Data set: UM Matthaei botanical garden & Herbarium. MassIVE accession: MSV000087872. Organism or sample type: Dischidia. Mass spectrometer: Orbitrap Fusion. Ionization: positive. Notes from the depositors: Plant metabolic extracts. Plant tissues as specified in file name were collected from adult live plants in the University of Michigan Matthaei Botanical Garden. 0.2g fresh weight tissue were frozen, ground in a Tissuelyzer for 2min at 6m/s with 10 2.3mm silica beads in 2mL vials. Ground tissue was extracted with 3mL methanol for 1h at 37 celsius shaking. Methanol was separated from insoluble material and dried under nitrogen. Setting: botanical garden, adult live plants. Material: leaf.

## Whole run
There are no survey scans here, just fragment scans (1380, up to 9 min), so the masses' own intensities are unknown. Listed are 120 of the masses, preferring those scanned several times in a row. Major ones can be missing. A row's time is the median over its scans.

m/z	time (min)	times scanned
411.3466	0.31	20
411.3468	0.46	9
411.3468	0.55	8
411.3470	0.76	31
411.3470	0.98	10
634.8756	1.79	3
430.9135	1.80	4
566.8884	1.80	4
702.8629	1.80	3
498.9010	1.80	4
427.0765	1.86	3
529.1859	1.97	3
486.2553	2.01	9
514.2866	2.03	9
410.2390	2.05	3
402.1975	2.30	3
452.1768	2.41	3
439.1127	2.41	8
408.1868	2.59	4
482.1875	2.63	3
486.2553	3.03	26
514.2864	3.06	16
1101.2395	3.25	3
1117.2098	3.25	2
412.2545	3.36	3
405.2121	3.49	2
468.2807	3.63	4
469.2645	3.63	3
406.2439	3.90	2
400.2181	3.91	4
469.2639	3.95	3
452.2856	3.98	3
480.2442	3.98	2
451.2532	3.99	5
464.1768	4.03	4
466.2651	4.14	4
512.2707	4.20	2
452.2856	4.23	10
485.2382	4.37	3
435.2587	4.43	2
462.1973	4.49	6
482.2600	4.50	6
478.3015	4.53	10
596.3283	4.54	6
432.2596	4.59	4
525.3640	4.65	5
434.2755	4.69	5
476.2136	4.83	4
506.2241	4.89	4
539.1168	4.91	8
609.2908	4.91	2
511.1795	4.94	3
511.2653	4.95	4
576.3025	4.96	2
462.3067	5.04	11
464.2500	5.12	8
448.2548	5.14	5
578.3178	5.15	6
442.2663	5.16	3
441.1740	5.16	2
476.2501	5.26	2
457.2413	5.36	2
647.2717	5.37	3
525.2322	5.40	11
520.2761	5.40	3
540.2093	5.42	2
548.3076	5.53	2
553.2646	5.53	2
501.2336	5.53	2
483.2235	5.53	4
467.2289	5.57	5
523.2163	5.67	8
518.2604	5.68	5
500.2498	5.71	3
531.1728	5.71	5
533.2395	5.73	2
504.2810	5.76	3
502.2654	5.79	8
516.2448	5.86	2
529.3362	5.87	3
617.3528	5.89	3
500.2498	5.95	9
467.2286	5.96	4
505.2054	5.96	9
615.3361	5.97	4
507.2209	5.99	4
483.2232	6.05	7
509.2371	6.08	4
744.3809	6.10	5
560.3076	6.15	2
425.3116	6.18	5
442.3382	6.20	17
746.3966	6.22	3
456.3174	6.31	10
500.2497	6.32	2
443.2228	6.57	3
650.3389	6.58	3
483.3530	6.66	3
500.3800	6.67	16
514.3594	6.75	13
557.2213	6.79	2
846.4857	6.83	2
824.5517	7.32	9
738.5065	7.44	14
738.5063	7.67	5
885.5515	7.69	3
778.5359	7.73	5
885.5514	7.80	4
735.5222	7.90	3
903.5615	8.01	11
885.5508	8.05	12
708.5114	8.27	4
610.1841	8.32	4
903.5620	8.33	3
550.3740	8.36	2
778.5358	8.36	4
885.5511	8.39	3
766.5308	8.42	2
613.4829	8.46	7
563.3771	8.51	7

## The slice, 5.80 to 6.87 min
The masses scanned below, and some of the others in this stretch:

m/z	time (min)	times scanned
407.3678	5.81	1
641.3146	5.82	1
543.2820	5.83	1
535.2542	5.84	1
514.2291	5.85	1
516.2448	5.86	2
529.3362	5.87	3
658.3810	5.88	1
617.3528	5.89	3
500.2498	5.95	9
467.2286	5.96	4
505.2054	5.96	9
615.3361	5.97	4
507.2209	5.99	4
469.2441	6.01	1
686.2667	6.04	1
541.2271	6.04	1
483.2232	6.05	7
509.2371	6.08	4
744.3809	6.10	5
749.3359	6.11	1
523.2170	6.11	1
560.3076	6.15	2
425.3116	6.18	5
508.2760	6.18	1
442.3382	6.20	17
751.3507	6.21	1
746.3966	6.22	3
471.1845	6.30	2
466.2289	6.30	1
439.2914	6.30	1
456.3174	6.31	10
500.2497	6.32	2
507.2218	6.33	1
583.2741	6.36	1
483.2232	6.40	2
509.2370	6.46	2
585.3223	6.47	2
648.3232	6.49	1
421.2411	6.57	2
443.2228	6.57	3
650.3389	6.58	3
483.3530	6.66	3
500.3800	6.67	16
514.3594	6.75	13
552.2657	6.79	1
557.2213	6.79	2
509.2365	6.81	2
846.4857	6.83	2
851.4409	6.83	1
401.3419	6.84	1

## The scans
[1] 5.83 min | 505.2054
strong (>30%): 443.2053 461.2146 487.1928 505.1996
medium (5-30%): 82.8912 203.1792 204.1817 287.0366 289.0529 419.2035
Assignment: Neutral losses: CO2 to 461.2146. Candidate ion formulas, none certain: C24H34NaO10+ 0.52. The first would be C24H34O10 as [M+Na]+. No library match.

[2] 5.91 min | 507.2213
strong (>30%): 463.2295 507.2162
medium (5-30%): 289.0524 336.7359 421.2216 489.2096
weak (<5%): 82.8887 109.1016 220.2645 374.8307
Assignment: Neutral losses: H2O to 489.2096, C3H2O3 to 421.2216. Low-mass fragments fit 109.1016 C8H13+. Candidate ion formulas, none certain: C24H36NaO10+ 0.61. The first would be C24H36O10 as [M+Na]+. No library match.

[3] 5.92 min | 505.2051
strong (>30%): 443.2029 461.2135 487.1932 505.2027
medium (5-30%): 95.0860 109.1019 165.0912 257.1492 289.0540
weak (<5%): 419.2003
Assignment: Neutral losses: H2O to 487.1932. Ion C24H34NaO10+, likely [M+Na]+ of C24H34O10; structure open. Estimated probability 0.90.

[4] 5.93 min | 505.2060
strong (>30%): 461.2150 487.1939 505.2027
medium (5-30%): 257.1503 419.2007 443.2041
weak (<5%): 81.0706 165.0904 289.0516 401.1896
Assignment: Neutral losses: CO2 to 461.2150. Ion C24H34NaO10+, likely [M+Na]+ of C24H34O10; structure open. Estimated probability 0.90.

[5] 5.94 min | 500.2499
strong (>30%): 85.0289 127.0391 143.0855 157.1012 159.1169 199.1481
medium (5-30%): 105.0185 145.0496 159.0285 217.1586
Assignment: Appears at about the same time as scan 3, and the two masses fit one molecule, C24H34O10, as [M+Na]+ there and [M+NH4]+ here. That would make the ion C24H38NO10+.

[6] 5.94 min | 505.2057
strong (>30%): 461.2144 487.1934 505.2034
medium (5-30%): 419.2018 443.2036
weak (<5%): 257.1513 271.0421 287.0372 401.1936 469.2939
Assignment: Ion C24H34NaO10+, likely [M+Na]+ of C24H34O10; structure open. Estimated probability 0.91.

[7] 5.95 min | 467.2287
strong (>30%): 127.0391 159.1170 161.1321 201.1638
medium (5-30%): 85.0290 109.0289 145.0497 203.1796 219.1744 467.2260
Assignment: Best ion formula, uncertain: C24H35O9+. This scan alone may not settle the call. Estimated probability 0.82.

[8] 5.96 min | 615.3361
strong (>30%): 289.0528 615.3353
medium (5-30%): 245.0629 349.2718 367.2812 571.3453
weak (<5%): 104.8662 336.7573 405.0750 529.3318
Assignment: Neutral losses: CO2 to 571.3453. Ion C29H52NaO12+, likely [M+Na]+ of C29H52O12; structure open. Estimated probability 0.90.

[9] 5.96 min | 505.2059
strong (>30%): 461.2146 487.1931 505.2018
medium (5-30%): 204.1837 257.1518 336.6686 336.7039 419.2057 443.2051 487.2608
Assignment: Neutral losses: C3H2O3 to 419.2057. Ion C24H34NaO10+, likely [M+Na]+ of C24H34O10; structure open. Estimated probability 0.88.

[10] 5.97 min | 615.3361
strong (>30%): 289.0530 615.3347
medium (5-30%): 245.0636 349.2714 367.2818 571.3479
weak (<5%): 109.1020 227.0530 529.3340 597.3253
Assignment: Ion C29H52NaO12+, likely [M+Na]+ of C29H52O12; structure open. Estimated probability 0.91.

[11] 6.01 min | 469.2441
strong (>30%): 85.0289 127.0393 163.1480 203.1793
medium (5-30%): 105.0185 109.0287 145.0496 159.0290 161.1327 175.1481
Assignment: The ion is C24H37O9+. Estimated probability 0.99.

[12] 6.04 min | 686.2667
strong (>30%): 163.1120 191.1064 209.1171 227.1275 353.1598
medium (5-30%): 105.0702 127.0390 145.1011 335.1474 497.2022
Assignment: Best ion formula, uncertain: C31H44NO16+. Estimated probability 0.60.

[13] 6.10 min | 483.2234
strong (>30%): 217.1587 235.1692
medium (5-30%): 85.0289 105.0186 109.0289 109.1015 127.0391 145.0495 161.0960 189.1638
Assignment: The ion is C24H35O10+. Estimated probability 0.97. Class: Prenol lipids.

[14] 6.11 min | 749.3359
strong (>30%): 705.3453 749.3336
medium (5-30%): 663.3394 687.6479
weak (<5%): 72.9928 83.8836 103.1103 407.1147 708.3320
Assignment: Neutral losses: CO2 to 705.3453. Best ion formula, uncertain: C36H54NaO15+. Estimated probability 0.73.

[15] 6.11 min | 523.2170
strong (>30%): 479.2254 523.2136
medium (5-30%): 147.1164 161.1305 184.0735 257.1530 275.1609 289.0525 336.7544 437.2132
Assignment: Ion C24H36NaO11+, likely [M+Na]+ of C24H36O11; structure open. Estimated probability 0.93.

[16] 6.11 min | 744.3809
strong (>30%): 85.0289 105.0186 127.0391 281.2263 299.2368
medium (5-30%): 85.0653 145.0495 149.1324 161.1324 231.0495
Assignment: Ion C36H58NO15+, likely [M+NH4]+ of C36H54O15; structure open. Estimated probability 0.98. Class: Steroids and steroid derivatives.

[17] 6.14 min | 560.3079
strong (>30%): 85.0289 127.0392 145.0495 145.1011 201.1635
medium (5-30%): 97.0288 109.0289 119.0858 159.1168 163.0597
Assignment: Ion C27H46NO11+, likely [M+NH4]+ of C27H42O11; structure open. Estimated probability 1.00.

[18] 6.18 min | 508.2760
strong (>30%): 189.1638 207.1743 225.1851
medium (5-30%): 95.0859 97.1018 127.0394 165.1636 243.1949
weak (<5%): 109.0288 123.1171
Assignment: Ion C23H42NO11+, likely [M+NH4]+ of C23H38O11; structure open. Estimated probability 0.94.

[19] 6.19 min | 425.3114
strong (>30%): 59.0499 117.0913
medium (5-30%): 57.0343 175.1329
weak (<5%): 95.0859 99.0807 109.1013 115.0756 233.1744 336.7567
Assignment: Putatively PPG (7) (C21H44O8, [M+H]+): CC(O)COC(C)COC(C)COC(C)COC(C)COC(C)COC(C)CO. Compound class: Organooxygen compounds.

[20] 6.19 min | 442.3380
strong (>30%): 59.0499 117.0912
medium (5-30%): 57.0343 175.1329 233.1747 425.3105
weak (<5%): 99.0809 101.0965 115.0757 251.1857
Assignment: Appears at about the same time as scan 19, and the two masses fit one molecule, C21H44O8, as [M+H]+ there and [M+NH4]+ here. Likely PPG (7), CC(O)COC(C)COC(C)COC(C)COC(C)COC(C)COC(C)CO (C21H44O8, [M+NH4]+). Estimated probability 0.86. Class: Organooxygen compounds.
Chance of each structure for C21H44O8 [M+NH4]+: PPG (7), CC(O)COC(C)COC(C)COC(C)COC(C)COC(C)COC(C)CO (86%); CC(O)COCC(C)OCC(C)OCC(C)OCC(C)OCC(C)OCC(C)O (3%); not listed (11%)

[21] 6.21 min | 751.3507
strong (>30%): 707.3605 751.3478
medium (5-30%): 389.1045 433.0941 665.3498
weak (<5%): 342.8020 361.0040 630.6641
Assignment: Neutral losses: CO2 to 707.3605, C3H2O3 to 665.3498. Best ion formula, uncertain: C36H56NaO15+. Estimated probability 0.73.

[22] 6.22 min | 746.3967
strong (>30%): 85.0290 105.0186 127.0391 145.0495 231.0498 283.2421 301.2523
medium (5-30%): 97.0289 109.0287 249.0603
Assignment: Ion C36H60NO15+, likely [M+NH4]+ of C36H56O15; structure open. Estimated probability 0.98. Class: Steroids and steroid derivatives.

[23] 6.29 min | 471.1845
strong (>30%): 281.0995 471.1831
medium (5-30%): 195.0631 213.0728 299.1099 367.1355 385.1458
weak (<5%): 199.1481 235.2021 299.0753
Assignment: Likely CC(O)CC(=O)OC(C)CC(=O)OC(C)CC(=O)OC(C)CC(=O)OC(C)CC(=O)O (C20H32O11, [M+Na]+). Estimated probability 0.78. Class: Carboxylic acids and derivatives.
Chance of each structure for C20H32O11 [M+Na]+: CC(O)CC(=O)OC(C)CC(=O)OC(C)CC(=O)OC(C)CC(=O)OC(C)CC(=O)O (78%); not listed (22%)

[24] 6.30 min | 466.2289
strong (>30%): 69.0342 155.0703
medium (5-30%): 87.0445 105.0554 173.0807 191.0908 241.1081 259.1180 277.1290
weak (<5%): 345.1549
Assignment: Elutes with scan 23, and the two masses fit one molecule, C20H32O11, as [M+Na]+ there and [M+NH4]+ here. [M+NH4]+ of C20H32O11; best candidate, uncertain: CC(O)CC(=O)OC(C)CC(=O)OC(C)CC(=O)OC(C)CC(=O)OC(C)CC(=O)O. Estimated probability 0.68. Class: Carboxylic acids and derivatives.
Chance of each structure for C20H32O11 [M+NH4]+: CC(O)CC(=O)OC(C)CC(=O)OC(C)CC(=O)OC(C)CC(=O)OC(C)CC(=O)O (68%); not listed (32%)

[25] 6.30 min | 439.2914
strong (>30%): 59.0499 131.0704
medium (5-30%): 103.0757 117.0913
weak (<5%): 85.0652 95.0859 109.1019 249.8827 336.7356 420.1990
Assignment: Ion C21H43O9+, likely [M+H]+ of C21H42O9; structure open. Estimated probability 0.97. Class: Organooxygen compounds.
Chance of each structure for C21H42O9 [M+H]+: CC(O)COC(C)COC(C)COC(C)COC(C)COC(C)COC(C)C(=O)O (in silico) (17%); CC(O)COC(C)COC(C)COC(C)COC(C)COC(C)COCCC(=O)O (8%); not listed (75%)

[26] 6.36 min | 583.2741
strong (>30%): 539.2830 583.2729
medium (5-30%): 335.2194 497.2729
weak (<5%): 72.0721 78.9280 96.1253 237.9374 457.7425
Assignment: Neutral losses: CO2 to 539.2830, C3H2O3 to 497.2729. Best ion formula, uncertain: C27H44NaO12+. This scan alone may not settle the call. Estimated probability 0.63.

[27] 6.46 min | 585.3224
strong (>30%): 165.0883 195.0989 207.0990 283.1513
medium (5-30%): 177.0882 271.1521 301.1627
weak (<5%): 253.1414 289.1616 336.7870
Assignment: Candidate ion formulas, none certain: C28H50NaO11+ 0.19. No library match.

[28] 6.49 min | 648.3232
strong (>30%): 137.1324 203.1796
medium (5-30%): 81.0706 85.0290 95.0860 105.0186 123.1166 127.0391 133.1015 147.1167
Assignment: Ion C30H50NO14+, likely [M+NH4]+ of C30H46O14; structure open. Estimated probability 0.95.

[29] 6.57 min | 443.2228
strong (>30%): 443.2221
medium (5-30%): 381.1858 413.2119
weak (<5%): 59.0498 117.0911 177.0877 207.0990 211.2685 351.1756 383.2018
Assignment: Neutral losses: CH2O to 413.2119, C2H4O2 to 383.2018. Best ion formula, uncertain: C16H32N6NaO7+. Estimated probability 0.66.

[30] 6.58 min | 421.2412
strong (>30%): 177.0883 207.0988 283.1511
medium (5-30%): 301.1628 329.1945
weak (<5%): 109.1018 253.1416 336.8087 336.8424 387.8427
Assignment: Likely COCOCN(COC)c1nc(N(COC)COC)nc(N(COC)COC)n1 (C16H32N6O7, [M+H]+). Estimated probability 0.75. Class: Organonitrogen compounds.
Chance of each structure for C16H32N6O7 [M+H]+: COCOCN(COC)c1nc(N(COC)COC)nc(N(COC)COC)n1 (75%); not listed (25%)

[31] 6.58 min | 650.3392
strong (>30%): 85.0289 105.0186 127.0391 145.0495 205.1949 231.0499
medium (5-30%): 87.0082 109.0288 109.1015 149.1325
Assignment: Ion C30H52NO14+, likely [M+NH4]+ of C30H48O14; structure open. Estimated probability 0.92.

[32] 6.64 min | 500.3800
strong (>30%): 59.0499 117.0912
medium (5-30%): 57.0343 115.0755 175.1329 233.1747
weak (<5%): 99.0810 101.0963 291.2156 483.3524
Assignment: Likely PPG (8), CC(O)COC(C)COC(C)COC(C)COC(C)COC(C)COC(C)COC(C)CO (C24H50O9, [M+NH4]+). Estimated probability 0.72. Class: Organooxygen compounds.
Chance of each structure for C24H50O9 [M+NH4]+: PPG (8), CC(O)COC(C)COC(C)COC(C)COC(C)COC(C)COC(C)COC(C)CO (72%); CC(O)COC(C)COC(C)COC(C)COCC(C)OCC(C)OCC(C)OCC(C)O (6%); not listed (22%)

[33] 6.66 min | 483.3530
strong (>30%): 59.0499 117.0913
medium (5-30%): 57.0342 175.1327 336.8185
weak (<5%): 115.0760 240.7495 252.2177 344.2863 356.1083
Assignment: Comes out with scan 32, and the two masses fit one molecule, C24H50O9, as [M+NH4]+ there and [M+H]+ here. [M+H]+ of PPG (8) (C24H50O9); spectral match. CC(O)COC(C)COC(C)COC(C)COC(C)COC(C)COC(C)COC(C)CO. Belongs to Organic oxygen compounds > Organooxygen compounds.

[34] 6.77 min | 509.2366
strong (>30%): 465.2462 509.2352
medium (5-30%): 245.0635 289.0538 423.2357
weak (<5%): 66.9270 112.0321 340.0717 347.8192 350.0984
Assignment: Neutral losses: CO2 to 465.2462, C3H2O3 to 423.2357. Best ion formula, uncertain: C24H38NaO10+. Estimated probability 0.78.

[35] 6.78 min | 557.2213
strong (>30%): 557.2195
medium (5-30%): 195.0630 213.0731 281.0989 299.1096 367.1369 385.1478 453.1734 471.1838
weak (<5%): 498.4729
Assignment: Likely CC(O)CC(=O)OC(C)CC(=O)OC(C)CC(=O)OC(C)CC(=O)OC(C)CC(=O)OC(C)CC(=O)O (C24H38O13, [M+Na]+). Estimated probability 0.79. Class: Carboxylic acids and derivatives.
Chance of each structure for C24H38O13 [M+Na]+: CC(O)CC(=O)OC(C)CC(=O)OC(C)CC(=O)OC(C)CC(=O)OC(C)CC(=O)OC(C)CC(=O)O (79%); not listed (21%)

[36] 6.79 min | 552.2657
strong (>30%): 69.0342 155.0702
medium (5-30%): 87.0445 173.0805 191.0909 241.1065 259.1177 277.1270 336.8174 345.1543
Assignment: Elutes with scan 35, and together they fit one molecule, C24H38O13, as [M+Na]+ there and [M+NH4]+ here. Likely CC(O)CC(=O)OC(C)CC(=O)OC(C)CC(=O)OC(C)CC(=O)OC(C)CC(=O)OC(C)CC(=O)O (C24H38O13, [M+NH4]+). Estimated probability 0.78. Class: Carboxylic acids and derivatives.
Chance of each structure for C24H38O13 [M+NH4]+: CC(O)CC(=O)OC(C)CC(=O)OC(C)CC(=O)OC(C)CC(=O)OC(C)CC(=O)OC(C)CC(=O)O (78%); not listed (22%)

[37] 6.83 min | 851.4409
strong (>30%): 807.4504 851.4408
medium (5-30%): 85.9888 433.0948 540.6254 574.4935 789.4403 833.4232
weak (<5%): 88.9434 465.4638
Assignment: The ion is C42H68NaO16+. Estimated probability 0.93.

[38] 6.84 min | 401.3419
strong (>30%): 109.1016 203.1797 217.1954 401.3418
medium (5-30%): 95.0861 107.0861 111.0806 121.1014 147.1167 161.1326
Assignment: The ion is C27H45O2+. Estimated probability 0.99.

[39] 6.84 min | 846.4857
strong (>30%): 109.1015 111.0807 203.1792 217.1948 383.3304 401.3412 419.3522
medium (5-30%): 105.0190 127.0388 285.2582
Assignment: Best ion formula, uncertain: C42H72NO16+. Estimated probability 0.65.

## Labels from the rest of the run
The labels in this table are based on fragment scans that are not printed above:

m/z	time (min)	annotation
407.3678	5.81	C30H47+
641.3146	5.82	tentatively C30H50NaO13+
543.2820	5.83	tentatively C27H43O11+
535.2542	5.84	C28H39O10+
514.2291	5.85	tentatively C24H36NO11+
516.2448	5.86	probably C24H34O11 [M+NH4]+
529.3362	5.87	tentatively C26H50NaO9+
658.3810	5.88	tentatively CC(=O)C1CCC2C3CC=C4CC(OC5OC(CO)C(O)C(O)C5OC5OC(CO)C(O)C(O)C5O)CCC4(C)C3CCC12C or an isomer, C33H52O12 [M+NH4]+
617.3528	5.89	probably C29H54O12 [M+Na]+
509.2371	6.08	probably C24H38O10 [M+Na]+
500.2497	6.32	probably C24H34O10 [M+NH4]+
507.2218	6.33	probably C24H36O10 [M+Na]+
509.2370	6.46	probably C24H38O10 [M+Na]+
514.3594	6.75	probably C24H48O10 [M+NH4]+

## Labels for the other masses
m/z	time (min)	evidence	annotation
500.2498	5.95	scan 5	probably C24H34O10 [M+NH4]+
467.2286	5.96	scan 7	tentatively C24H35O9+
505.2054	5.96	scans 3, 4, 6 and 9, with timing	probably [M+Na]+ of the molecule that gives 500.2498 (C24H34O10)
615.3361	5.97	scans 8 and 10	probably C29H52O12 [M+Na]+
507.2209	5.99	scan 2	no label
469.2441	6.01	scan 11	C24H37O9+
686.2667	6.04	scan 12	tentatively C31H44NO16+
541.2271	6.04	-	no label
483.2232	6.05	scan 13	C24H35O10+
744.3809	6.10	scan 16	probably C36H54O15 [M+NH4]+
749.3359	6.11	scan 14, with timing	probably [M+Na]+ of the molecule that gives 744.3809 (C36H54O15)
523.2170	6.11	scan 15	probably C24H36O11 [M+Na]+
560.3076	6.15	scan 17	probably C27H42O11 [M+NH4]+
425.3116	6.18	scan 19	putatively PPG (7), C21H44O8 [M+H]+, usually a lab contaminant
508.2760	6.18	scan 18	probably C23H38O11 [M+NH4]+
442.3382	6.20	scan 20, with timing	probably [M+NH4]+ of the molecule that gives 425.3116 (putatively PPG (7)), usually a lab contaminant
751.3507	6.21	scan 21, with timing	probably [M+Na]+ of the molecule that gives 746.3966 (C36H56O15)
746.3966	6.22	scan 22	probably C36H56O15 [M+NH4]+
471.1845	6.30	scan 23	likely CC(O)CC(=O)OC(C)CC(=O)OC(C)CC(=O)OC(C)CC(=O)OC(C)CC(=O)O, C20H32O11 [M+Na]+
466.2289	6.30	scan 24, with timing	probably [M+NH4]+ of the molecule that gives 471.1845 (C20H32O11)
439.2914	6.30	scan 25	probably C21H42O9 [M+H]+
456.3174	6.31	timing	probably [M+NH4]+ of the molecule that gives 439.2914 (C21H42O9)
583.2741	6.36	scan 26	tentatively C27H44NaO12+
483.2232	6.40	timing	probably [M+H]+ of the molecule that gives 500.2497 (C24H34O10)
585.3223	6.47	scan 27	no label
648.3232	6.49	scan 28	probably C30H46O14 [M+NH4]+
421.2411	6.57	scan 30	likely COCOCN(COC)c1nc(N(COC)COC)nc(N(COC)COC)n1, C16H32N6O7 [M+H]+, usually a lab contaminant
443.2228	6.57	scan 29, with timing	probably [M+Na]+ of the molecule that gives 421.2411 (likely COCOCN(COC)c1nc(N(COC)COC)nc(N(COC)COC)n1), usually a lab contaminant
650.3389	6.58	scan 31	probably C30H48O14 [M+NH4]+
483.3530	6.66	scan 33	putatively PPG (8), C24H50O9 [M+H]+, usually a lab contaminant
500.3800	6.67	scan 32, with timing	probably [M+NH4]+ of the molecule that gives 483.3530 (putatively PPG (8)), usually a lab contaminant
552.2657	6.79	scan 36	likely CC(O)CC(=O)OC(C)CC(=O)OC(C)CC(=O)OC(C)CC(=O)OC(C)CC(=O)OC(C)CC(=O)O, C24H38O13 [M+NH4]+, usually a lab contaminant
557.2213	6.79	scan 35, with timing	probably [M+Na]+ of the molecule that gives 552.2657 (C24H38O13), usually a lab contaminant
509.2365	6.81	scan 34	tentatively C24H38NaO10+
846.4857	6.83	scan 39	tentatively C42H72NO16+
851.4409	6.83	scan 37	C42H68NaO16+
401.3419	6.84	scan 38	C27H45O2+

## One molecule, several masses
- At 5.95 min, 2 masses probably come from one molecule, C24H34O10: 500.2498 [M+NH4]+ and 505.2054 [M+Na]+.
- At 6.10 min, 2 masses probably come from one molecule, C36H54O15: 744.3809 [M+NH4]+ and 749.3359 [M+Na]+.
- At 6.18 min, 2 masses probably come from one molecule, putatively PPG (7) (C21H44O8), usually a lab contaminant: 425.3116 [M+H]+ and 442.3382 [M+NH4]+.
- At 6.22 min, 2 masses probably come from one molecule, C36H56O15: 746.3966 [M+NH4]+ and 751.3507 [M+Na]+.
- At 6.30 min, 2 masses probably come from one molecule, likely CC(O)CC(=O)OC(C)CC(=O)OC(C)CC(=O)OC(C)CC(=O)OC(C)CC(=O)O (C20H32O11): 471.1845 [M+Na]+ and 466.2289 [M+NH4]+.
- At 6.30 min, 2 masses probably come from one molecule, C21H42O9: 439.2914 [M+H]+ and 456.3174 [M+NH4]+.
- At 6.32 min, 2 masses probably come from one molecule, C24H34O10: 500.2497 [M+NH4]+ and 483.2232 [M+H]+.
- At 6.57 min, 2 masses probably come from one molecule, likely COCOCN(COC)c1nc(N(COC)COC)nc(N(COC)COC)n1 (C16H32N6O7), usually a lab contaminant: 421.2411 [M+H]+ and 443.2228 [M+Na]+.
- At 6.66 min, 2 masses probably come from one molecule, putatively PPG (8) (C24H50O9), usually a lab contaminant: 483.3530 [M+H]+ and 500.3800 [M+NH4]+.
- At 6.79 min, 2 masses probably come from one molecule, likely CC(O)CC(=O)OC(C)CC(=O)OC(C)CC(=O)OC(C)CC(=O)OC(C)CC(=O)OC(C)CC(=O)O (C24H38O13), usually a lab contaminant: 552.2657 [M+NH4]+ and 557.2213 [M+Na]+.